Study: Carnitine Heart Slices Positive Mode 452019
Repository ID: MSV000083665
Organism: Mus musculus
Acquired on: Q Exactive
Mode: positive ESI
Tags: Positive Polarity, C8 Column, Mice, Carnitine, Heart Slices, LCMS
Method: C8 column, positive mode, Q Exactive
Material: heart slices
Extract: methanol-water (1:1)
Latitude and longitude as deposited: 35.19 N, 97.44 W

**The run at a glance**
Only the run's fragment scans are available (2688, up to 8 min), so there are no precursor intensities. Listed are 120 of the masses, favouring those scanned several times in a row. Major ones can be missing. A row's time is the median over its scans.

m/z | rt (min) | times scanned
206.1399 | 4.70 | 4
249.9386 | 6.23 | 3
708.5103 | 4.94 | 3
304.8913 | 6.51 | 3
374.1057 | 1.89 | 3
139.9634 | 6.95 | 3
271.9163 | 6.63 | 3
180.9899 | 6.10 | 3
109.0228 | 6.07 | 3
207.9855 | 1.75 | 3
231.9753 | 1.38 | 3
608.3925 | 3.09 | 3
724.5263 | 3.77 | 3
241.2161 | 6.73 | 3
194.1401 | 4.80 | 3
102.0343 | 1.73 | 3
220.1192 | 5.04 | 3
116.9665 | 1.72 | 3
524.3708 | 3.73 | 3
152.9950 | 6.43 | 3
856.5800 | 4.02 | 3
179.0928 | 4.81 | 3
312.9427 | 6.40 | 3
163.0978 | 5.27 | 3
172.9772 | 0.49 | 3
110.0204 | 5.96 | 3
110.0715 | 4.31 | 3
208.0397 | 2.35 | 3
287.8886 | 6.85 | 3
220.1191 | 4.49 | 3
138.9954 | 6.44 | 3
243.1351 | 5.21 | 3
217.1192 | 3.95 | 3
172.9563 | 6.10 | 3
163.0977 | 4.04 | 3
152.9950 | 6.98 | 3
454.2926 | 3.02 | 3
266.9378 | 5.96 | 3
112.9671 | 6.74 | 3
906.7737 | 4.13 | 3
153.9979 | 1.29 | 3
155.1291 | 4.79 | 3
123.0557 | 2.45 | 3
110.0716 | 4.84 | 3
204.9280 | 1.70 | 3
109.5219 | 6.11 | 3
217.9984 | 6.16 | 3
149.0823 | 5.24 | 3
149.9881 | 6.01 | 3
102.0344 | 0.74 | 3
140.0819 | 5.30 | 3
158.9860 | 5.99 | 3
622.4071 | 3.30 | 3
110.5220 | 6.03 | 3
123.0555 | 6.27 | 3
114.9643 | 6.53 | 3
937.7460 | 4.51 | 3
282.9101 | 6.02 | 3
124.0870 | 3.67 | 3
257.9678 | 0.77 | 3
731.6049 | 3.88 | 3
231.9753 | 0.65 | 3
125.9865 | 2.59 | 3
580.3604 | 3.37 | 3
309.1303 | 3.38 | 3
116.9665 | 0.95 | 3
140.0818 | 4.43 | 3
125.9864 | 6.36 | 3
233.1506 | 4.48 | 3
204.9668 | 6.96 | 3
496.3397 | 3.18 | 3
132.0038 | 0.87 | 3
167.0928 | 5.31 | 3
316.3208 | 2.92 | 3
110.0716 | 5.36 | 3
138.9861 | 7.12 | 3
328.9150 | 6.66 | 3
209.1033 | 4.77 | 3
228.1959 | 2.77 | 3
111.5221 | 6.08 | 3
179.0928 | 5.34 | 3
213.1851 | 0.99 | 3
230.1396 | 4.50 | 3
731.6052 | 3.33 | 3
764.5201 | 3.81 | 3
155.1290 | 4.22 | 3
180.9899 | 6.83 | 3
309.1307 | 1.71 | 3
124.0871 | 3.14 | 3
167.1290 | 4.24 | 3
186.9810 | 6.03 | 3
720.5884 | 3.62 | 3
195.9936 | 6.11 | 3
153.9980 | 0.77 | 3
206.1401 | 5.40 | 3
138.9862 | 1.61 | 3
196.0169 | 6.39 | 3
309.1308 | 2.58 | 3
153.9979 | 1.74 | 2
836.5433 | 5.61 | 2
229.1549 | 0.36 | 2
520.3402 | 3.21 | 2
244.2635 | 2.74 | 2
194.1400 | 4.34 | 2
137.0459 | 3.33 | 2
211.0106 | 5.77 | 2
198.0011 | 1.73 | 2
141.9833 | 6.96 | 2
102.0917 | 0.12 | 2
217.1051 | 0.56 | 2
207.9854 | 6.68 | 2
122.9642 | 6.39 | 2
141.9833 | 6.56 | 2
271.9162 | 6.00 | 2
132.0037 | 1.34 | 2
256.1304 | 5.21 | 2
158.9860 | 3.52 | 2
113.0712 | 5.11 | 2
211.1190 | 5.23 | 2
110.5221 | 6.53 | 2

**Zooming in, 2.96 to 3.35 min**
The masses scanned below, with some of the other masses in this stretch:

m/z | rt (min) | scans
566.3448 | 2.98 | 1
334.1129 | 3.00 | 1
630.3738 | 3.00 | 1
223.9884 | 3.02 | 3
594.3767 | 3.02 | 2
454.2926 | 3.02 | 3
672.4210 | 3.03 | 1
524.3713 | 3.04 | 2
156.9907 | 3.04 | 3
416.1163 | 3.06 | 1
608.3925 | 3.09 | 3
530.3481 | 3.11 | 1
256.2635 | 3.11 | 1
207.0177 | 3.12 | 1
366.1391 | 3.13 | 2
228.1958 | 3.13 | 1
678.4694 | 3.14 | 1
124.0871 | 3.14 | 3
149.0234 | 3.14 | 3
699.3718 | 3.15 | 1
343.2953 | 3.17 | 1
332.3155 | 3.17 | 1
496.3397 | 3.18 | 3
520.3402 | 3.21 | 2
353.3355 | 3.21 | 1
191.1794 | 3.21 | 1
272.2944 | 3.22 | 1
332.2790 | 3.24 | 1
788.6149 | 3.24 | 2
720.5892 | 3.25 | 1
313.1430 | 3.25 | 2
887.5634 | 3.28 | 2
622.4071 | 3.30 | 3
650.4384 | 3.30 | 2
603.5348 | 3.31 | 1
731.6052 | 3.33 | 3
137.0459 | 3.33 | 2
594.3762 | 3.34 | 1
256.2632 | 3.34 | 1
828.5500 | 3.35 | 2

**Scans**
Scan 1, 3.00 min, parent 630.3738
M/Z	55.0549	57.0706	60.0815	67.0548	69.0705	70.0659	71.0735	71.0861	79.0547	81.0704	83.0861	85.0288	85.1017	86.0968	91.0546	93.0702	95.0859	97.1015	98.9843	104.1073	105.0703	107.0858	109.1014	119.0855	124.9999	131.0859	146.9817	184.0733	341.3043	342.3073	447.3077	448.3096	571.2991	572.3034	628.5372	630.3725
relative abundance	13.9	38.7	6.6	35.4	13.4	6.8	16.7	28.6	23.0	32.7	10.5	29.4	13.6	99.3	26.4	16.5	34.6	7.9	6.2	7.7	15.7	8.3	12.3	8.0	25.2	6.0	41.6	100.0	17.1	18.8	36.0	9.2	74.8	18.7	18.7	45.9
Ion formula probably C30H58NNaO9P+. Confidence 0.68.
Assigned peaks:
- 55.0549 = C4H7+
- 57.0706 = C4H9+
- 60.0815 = C3H10N+
- 67.0548 = C5H7+
- 69.0705 = C5H9+
- 70.0659 = C4H8N+
- 71.0861 = C5H11+
- 79.0547 = C6H7+
- 81.0704 = C6H9+
- 83.0861 = C6H11+
- 85.0288 = C4H5O2+
- 85.1017 = C6H13+
- 86.0968 = C5H12N+
- 91.0546 = C7H7+
- 93.0702 = C7H9+
- 95.0859 = C7H11+
- 97.1015 = C7H13+
- 104.1073 = C5H14NO+
- 105.0703 = C8H9+
- 107.0858 = C8H11+
- 109.1014 = C8H13+
- 119.0855 = C9H11+
- 131.0859 = C10H11+
- 146.9817 = C2H5NaO4P+
- 447.3077 = C25H44NaO5+
- 630.3725 = precursor

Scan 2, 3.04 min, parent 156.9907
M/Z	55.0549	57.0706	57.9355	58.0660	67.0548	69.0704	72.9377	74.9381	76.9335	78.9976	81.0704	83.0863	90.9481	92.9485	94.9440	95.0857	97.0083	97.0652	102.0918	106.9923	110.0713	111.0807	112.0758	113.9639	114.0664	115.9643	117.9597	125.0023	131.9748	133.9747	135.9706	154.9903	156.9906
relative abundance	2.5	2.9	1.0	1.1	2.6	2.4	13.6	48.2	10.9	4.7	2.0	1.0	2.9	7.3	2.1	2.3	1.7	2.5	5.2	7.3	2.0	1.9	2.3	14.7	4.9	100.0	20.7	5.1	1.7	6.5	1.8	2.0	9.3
Reads as inorganic or metal-containing ion. This scan alone may not settle the call. Confidence 0.78.

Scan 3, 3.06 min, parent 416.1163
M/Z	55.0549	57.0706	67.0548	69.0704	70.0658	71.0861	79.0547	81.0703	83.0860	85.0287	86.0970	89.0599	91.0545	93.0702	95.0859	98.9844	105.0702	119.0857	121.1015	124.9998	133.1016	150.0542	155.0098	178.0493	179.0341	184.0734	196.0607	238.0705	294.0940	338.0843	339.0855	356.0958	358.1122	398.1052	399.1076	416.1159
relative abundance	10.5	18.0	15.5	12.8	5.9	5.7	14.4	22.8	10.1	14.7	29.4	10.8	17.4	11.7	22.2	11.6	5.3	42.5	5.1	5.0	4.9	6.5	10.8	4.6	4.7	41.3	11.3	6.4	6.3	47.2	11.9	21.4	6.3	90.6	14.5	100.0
Losses from the precursor: C2H4O2 to 356.0958. Candidate ion formulas, none certain: C15H23NNaO11+ 0.55; C21H22NO6S+ 0.39. The first would be C15H23NO11 as [M+Na]+. Under C15H23NNaO11+: assigned ions: 398.1052 C15H21NNaO10+, 358.1122 C13H21NNaO9+, 356.0958 C13H19NNaO9+, 338.0843 C13H17NNaO8+, 196.0607 C9H10NO4+, 179.0341 C9H7O4+, 133.1016 C10H13+, 121.1015 C9H13+, 119.0857 C9H11+, 105.0702 C8H9+, 95.0859 C7H11+, 93.0702 C7H9+, 91.0545 C7H7+, 89.0599 C4H9O2+, 86.0970 C5H12N+, 85.0287 C4H5O2+, 83.0860 C6H11+, 81.0703 C6H9+, 79.0547 C6H7+, 71.0861 C5H11+, 70.0658 C4H8N+, 69.0704 C5H9+, 67.0548 C5H7+, 57.0706 C4H9+, 55.0549 C4H7+.

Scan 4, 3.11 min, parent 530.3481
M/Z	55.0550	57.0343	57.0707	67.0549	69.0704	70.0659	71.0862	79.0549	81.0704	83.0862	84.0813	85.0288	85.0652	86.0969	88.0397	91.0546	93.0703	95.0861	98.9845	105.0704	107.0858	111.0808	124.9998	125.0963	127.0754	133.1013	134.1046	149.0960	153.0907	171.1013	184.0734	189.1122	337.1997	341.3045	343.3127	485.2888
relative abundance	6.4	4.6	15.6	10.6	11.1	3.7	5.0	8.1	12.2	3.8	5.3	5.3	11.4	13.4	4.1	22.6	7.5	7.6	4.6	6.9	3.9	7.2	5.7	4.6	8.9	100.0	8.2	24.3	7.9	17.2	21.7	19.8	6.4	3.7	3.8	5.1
C31H48NO6+; most likely C31H44O6 as [M+NH4]+. No structure assigned. Confidence 0.83. Class: Benzene and substituted derivatives. This scan alone may not settle the call.
Assigned peaks:
- 55.0550 = C4H7+
- 57.0343 = C3H5O+
- 57.0707 = C4H9+
- 67.0549 = C5H7+
- 69.0704 = C5H9+
- 71.0862 = C5H11+
- 79.0549 = C6H7+
- 81.0704 = C6H9+
- 85.0288 = C4H5O2+
- 85.0652 = C5H9O+
- 91.0546 = C7H7+
- 93.0703 = C7H9+
- 95.0861 = C7H11+
- 105.0704 = C8H9+
- 111.0808 = C7H11O+
- 125.0963 = C8H13O+
- 127.0754 = C7H11O2+
- 133.1013 = C10H13+
- 149.0960 = C10H13O+
- 153.0907 = C9H13O2+
- 171.1013 = C9H15O3+
- 189.1122 = C9H17O4+

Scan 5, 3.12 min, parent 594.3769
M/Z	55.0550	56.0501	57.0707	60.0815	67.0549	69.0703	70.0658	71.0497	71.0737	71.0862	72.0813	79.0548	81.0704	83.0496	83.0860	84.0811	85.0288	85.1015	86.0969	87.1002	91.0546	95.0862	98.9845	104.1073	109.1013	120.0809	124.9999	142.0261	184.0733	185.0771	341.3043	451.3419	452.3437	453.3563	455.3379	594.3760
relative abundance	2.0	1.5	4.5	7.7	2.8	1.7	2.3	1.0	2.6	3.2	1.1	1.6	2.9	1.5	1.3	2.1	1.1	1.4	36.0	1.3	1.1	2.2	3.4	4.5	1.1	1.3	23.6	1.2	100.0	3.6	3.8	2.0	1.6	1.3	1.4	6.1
Probably PC 21:1;O, C29H57NO9P, as [M]+. Confidence 0.83.
Assigned peaks:
- 57.0707 = C4H9+
- 60.0815 = C3H10N+
- 86.0969 = C5H12N+
- 104.1073 = C5H14NO+
- 124.9999 = C2H6O4P+
- 184.0733 = C5H15NO4P+
- 594.3760 = precursor

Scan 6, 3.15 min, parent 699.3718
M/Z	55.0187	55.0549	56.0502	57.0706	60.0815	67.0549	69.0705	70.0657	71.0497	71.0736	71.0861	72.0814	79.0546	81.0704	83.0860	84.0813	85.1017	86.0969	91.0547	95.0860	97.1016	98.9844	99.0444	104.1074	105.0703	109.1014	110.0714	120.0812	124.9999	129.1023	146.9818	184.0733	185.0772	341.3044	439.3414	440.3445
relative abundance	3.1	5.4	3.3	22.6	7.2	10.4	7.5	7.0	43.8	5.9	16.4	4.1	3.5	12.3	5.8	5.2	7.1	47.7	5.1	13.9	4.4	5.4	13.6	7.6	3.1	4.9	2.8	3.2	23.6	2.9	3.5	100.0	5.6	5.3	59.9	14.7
Low-mass fragments fit 104.1074 C5H14NO+, 99.0444 C5H7O2+, 95.0860 C7H11+, 91.0547 C7H7+, 86.0969 C5H12N+, 85.1017 C6H13+, 84.0813 C5H10N+, 83.0860 C6H11+, 81.0704 C6H9+, 71.0861 C5H11+, 71.0497 C4H7O+, 70.0657 C4H8N+, 69.0705 C5H9+, 67.0549 C5H7+, 60.0815 C3H10N+, 57.0706 C4H9+, 55.0549 C4H7+. Candidate ion formulas, none certain: C41H49F2N4O4+ 0.42; C38H50F3N4O5+ 0.37.

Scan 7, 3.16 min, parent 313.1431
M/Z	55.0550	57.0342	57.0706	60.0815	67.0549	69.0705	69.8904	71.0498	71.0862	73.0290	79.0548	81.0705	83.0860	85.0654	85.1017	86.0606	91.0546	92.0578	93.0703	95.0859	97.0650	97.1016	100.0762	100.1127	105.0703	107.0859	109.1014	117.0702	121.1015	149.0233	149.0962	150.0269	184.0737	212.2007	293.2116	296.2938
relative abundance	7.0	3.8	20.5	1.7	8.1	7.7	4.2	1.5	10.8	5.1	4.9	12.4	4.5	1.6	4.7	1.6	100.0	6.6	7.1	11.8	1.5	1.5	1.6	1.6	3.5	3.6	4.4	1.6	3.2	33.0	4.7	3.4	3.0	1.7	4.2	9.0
C19H21O4+; most likely C19H20O4 as [M+H]+. No structure assigned. Confidence 0.85.
Ranked candidates for C19H20O4 [M+H]+:
- Benzyl butyl phthalate, CCCCOC(=O)c1ccccc1C(=O)OCc1ccccc1 (20%)
- 2-(1-phenylpentoxycarbonyl)benzoic acid, CCCCC(OC(=O)c1ccccc1C(=O)O)c1ccccc1 (3%)
- none of these (77%)
Assigned peaks:
- 55.0550 = C4H7+
- 57.0706 = C4H9+
- 67.0549 = C5H7+
- 69.0705 = C5H9+
- 71.0862 = C5H11+
- 73.0290 = C3H5O2+
- 79.0548 = C6H7+
- 81.0705 = C6H9+
- 83.0860 = C6H11+
- 85.1017 = C6H13+
- 91.0546 = C7H7+
- 93.0703 = C7H9+
- 95.0859 = C7H11+
- 109.1014 = C8H13+
- 149.0233 = C8H5O3+
- 149.0962 = C10H13O+

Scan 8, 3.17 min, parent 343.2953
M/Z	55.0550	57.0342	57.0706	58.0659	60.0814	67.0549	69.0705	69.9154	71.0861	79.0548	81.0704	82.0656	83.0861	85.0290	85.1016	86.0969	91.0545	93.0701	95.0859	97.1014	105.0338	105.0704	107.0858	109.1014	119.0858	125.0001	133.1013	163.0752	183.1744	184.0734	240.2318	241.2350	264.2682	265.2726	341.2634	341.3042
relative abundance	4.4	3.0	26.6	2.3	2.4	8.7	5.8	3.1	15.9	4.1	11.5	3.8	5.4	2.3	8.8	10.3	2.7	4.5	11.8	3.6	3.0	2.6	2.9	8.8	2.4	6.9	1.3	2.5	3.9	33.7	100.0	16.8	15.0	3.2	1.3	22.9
Low-mass fragments fit 109.1014 C8H13+, 95.0859 C7H11+, 86.0969 C5H12N+, 85.1016 C6H13+, 83.0861 C6H11+, 81.0704 C6H9+, 71.0861 C5H11+, 69.0705 C5H9+, 67.0549 C5H7+, 57.0706 C4H9+.

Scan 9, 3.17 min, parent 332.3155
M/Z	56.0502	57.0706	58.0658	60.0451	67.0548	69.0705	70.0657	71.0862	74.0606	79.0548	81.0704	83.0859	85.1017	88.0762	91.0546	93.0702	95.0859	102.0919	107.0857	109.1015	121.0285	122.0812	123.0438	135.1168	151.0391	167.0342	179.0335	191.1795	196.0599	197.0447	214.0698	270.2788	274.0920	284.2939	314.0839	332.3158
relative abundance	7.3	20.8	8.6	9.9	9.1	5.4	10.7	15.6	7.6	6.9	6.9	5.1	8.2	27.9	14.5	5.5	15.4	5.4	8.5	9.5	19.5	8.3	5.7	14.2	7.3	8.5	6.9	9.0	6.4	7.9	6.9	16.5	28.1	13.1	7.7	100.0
Ion formula probably C19H42NO3+. The call may need more than this one scan. Confidence 0.72.
Assigned peaks:
- 56.0502 = C3H6N+
- 57.0706 = C4H9+
- 58.0658 = C3H8N+
- 60.0451 = C2H6NO+
- 67.0548 = C5H7+
- 69.0705 = C5H9+
- 70.0657 = C4H8N+
- 71.0862 = C5H11+
- 74.0606 = C3H8NO+
- 79.0548 = C6H7+
- 81.0704 = C6H9+
- 83.0859 = C6H11+
- 85.1017 = C6H13+
- 88.0762 = C4H10NO+
- 91.0546 = C7H7+
- 93.0702 = C7H9+
- 95.0859 = C7H11+
- 102.0919 = C5H12NO+
- 107.0857 = C8H11+
- 109.1015 = C8H13+
- 122.0812 = C4H12NO3+
- 135.1168 = C10H15+
- 270.2788 = C17H36NO+ (loss of C2H6O2)
- 332.3158 = precursor

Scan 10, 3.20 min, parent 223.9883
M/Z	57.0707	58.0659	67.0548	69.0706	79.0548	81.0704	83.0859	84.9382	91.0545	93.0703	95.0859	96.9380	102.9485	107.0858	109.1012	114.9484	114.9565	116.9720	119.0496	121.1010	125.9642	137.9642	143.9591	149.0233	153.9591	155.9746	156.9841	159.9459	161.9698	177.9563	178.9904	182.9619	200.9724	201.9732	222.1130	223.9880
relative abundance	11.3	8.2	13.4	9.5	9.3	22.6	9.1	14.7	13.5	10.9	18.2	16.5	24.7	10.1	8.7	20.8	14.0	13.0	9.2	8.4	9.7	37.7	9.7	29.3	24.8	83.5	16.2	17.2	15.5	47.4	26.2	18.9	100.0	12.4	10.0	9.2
Reads as inorganic or metal-containing ion. This scan alone may not settle the call. Confidence 0.78.

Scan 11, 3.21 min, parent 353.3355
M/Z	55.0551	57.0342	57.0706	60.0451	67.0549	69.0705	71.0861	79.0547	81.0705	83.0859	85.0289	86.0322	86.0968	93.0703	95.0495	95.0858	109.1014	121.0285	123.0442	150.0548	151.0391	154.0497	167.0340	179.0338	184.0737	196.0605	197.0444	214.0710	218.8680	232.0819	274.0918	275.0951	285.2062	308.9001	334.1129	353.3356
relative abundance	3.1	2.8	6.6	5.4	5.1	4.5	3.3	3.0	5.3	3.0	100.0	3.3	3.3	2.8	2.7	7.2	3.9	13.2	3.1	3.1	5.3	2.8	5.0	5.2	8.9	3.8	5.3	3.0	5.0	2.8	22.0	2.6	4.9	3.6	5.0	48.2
Low-mass fragments fit 95.0858 C7H11+, 85.0289 C4H5O2+, 81.0705 C6H9+, 67.0549 C5H7+, 60.0451 C2H6NO+, 57.0706 C4H9+.

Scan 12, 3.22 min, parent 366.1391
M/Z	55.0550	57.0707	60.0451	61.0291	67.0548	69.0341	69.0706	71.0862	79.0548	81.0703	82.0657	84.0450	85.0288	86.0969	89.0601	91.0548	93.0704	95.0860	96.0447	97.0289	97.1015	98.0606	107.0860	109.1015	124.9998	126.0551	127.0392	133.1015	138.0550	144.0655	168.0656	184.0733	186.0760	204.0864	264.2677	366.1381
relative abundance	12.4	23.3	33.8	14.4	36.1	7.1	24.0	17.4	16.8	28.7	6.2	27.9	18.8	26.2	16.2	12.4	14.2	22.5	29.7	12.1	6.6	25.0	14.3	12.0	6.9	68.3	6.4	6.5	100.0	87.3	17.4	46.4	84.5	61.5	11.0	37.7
Losses from the precursor: C6H10O5 to 204.0864, C6H12O6 to 186.0760. Low-mass fragments fit 144.0655 C6H10NO3+, 133.1015 C10H13+, 127.0392 C6H7O3+, 109.1015 C8H13+, 107.0860 C8H11+, 98.0606 C5H8NO+, 97.1015 C7H13+, 97.0289 C5H5O2+, 96.0447 C5H6NO+, 95.0860 C7H11+, 93.0704 C7H9+, 91.0548 C7H7+, 89.0601 C4H9O2+, 86.0969 C5H12N+, 85.0288 C4H5O2+, 84.0450 C4H6NO+, 82.0657 C5H8N+, 81.0703 C6H9+, 79.0548 C6H7+, 71.0862 C5H11+, 69.0706 C5H9+, 69.0341 C4H5O+, 67.0548 C5H7+, 61.0291 C2H5O2+, 60.0451 C2H6NO+, 57.0707 C4H9+, 55.0550 C4H7+.

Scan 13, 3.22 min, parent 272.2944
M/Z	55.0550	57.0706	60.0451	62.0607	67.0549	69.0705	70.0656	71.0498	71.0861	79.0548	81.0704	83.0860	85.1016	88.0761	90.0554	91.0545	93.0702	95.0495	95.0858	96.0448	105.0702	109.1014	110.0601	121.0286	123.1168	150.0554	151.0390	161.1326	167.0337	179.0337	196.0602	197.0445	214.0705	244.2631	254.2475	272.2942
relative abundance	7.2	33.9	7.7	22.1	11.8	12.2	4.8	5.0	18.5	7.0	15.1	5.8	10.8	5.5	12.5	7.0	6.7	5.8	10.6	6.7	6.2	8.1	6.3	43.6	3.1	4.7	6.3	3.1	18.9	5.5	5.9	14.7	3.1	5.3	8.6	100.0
C17H38NO+; most likely C17H37NO as [M+H]+. No structure assigned. Confidence 0.76.
Assigned peaks:
- 55.0550 = C4H7+
- 57.0706 = C4H9+
- 60.0451 = C2H6NO+
- 62.0607 = C2H8NO+
- 67.0549 = C5H7+
- 69.0705 = C5H9+
- 70.0656 = C4H8N+
- 71.0498 = C4H7O+
- 71.0861 = C5H11+
- 81.0704 = C6H9+
- 83.0860 = C6H11+
- 85.1016 = C6H13+
- 88.0761 = C4H10NO+
- 95.0858 = C7H11+
- 109.1014 = C8H13+
- 123.1168 = C9H15+
- 272.2942 = precursor

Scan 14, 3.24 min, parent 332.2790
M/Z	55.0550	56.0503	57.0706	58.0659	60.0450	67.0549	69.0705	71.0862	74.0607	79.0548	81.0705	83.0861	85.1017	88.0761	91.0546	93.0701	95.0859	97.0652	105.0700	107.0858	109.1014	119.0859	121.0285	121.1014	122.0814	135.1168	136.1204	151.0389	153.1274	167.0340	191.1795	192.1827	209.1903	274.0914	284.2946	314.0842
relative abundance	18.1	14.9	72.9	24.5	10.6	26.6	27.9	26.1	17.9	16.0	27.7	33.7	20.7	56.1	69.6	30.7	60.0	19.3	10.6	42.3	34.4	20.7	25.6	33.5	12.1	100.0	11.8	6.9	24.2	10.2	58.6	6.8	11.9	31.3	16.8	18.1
Ion formula probably C18H38NO4+. Confidence 0.90.
Assigned peaks:
- 55.0550 = C4H7+
- 57.0706 = C4H9+
- 67.0549 = C5H7+
- 69.0705 = C5H9+
- 71.0862 = C5H11+
- 79.0548 = C6H7+
- 81.0705 = C6H9+
- 83.0861 = C6H11+
- 85.1017 = C6H13+
- 91.0546 = C7H7+
- 93.0701 = C7H9+
- 95.0859 = C7H11+
- 97.0652 = C6H9O+
- 105.0700 = C8H9+
- 107.0858 = C8H11+
- 109.1014 = C8H13+
- 119.0859 = C9H11+
- 121.1014 = C9H13+
- 135.1168 = C10H15+
- 153.1274 = C10H17O+

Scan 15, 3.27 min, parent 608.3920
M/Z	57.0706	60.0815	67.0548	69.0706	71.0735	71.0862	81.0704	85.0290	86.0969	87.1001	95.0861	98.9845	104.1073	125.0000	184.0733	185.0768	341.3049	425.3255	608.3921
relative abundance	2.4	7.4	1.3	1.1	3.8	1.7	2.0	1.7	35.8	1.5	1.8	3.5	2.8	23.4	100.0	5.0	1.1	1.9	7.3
A weak lead: PC 22:1;O, C30H58NO9P, [M+H]+. Confidence 0.72.
Assigned peaks:
- 60.0815 = C3H10N+
- 86.0969 = C5H12N+
- 125.0000 = C2H6O4P+
- 184.0733 = C5H15NO4P+
- 608.3921 = precursor

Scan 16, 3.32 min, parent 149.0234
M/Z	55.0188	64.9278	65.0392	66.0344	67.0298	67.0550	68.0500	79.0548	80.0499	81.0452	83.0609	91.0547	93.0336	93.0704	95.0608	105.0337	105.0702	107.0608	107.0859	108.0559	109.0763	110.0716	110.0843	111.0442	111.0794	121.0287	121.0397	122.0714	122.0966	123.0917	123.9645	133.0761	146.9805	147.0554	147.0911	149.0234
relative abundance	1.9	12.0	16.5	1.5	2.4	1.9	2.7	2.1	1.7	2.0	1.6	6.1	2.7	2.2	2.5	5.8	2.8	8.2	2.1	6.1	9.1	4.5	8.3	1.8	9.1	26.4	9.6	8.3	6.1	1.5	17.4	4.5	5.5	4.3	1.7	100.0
Composition C8H5O3+; not identified further. Possibly formed in the source.

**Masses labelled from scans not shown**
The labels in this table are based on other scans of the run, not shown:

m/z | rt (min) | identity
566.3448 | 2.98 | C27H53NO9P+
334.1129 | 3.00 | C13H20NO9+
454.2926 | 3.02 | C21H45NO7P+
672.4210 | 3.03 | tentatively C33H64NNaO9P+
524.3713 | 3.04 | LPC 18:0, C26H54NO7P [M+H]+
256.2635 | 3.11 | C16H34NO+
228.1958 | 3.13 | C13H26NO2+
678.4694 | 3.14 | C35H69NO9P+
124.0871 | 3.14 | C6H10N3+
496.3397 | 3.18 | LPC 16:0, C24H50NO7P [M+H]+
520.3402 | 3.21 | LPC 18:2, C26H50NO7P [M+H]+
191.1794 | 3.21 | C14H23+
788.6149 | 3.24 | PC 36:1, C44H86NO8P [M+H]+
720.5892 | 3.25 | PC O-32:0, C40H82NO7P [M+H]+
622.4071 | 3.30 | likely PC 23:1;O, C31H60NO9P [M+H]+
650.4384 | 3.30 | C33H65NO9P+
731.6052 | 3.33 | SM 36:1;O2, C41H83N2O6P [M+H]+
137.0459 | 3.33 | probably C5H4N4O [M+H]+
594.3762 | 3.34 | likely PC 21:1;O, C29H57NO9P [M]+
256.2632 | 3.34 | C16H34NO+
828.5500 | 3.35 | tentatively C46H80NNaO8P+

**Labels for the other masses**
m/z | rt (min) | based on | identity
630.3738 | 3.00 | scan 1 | tentatively C30H58NNaO9P+
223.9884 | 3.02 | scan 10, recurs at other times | probably an inorganic or metal-containing ion (perhaps background, or a peak's tail)
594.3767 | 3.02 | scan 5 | likely PC 21:1;O, C29H57NO9P [M]+
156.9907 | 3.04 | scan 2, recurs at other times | probably an inorganic or metal-containing ion (perhaps background, or a peak's tail)
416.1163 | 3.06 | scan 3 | unknown
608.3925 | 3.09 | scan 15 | tentatively PC 22:1;O, C30H58NO9P [M+H]+
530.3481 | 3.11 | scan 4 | probably C31H44O6 [M+NH4]+
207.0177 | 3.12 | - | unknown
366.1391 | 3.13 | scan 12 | unknown
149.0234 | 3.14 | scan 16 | probably C8H5O3+
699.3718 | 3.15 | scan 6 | unknown
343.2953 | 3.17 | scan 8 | unknown
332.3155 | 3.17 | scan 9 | tentatively C19H42NO3+
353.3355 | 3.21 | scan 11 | unknown
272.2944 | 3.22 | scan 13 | probably C17H37NO [M+H]+
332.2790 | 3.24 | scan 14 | tentatively C18H38NO4+
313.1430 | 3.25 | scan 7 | probably C19H20O4 [M+H]+
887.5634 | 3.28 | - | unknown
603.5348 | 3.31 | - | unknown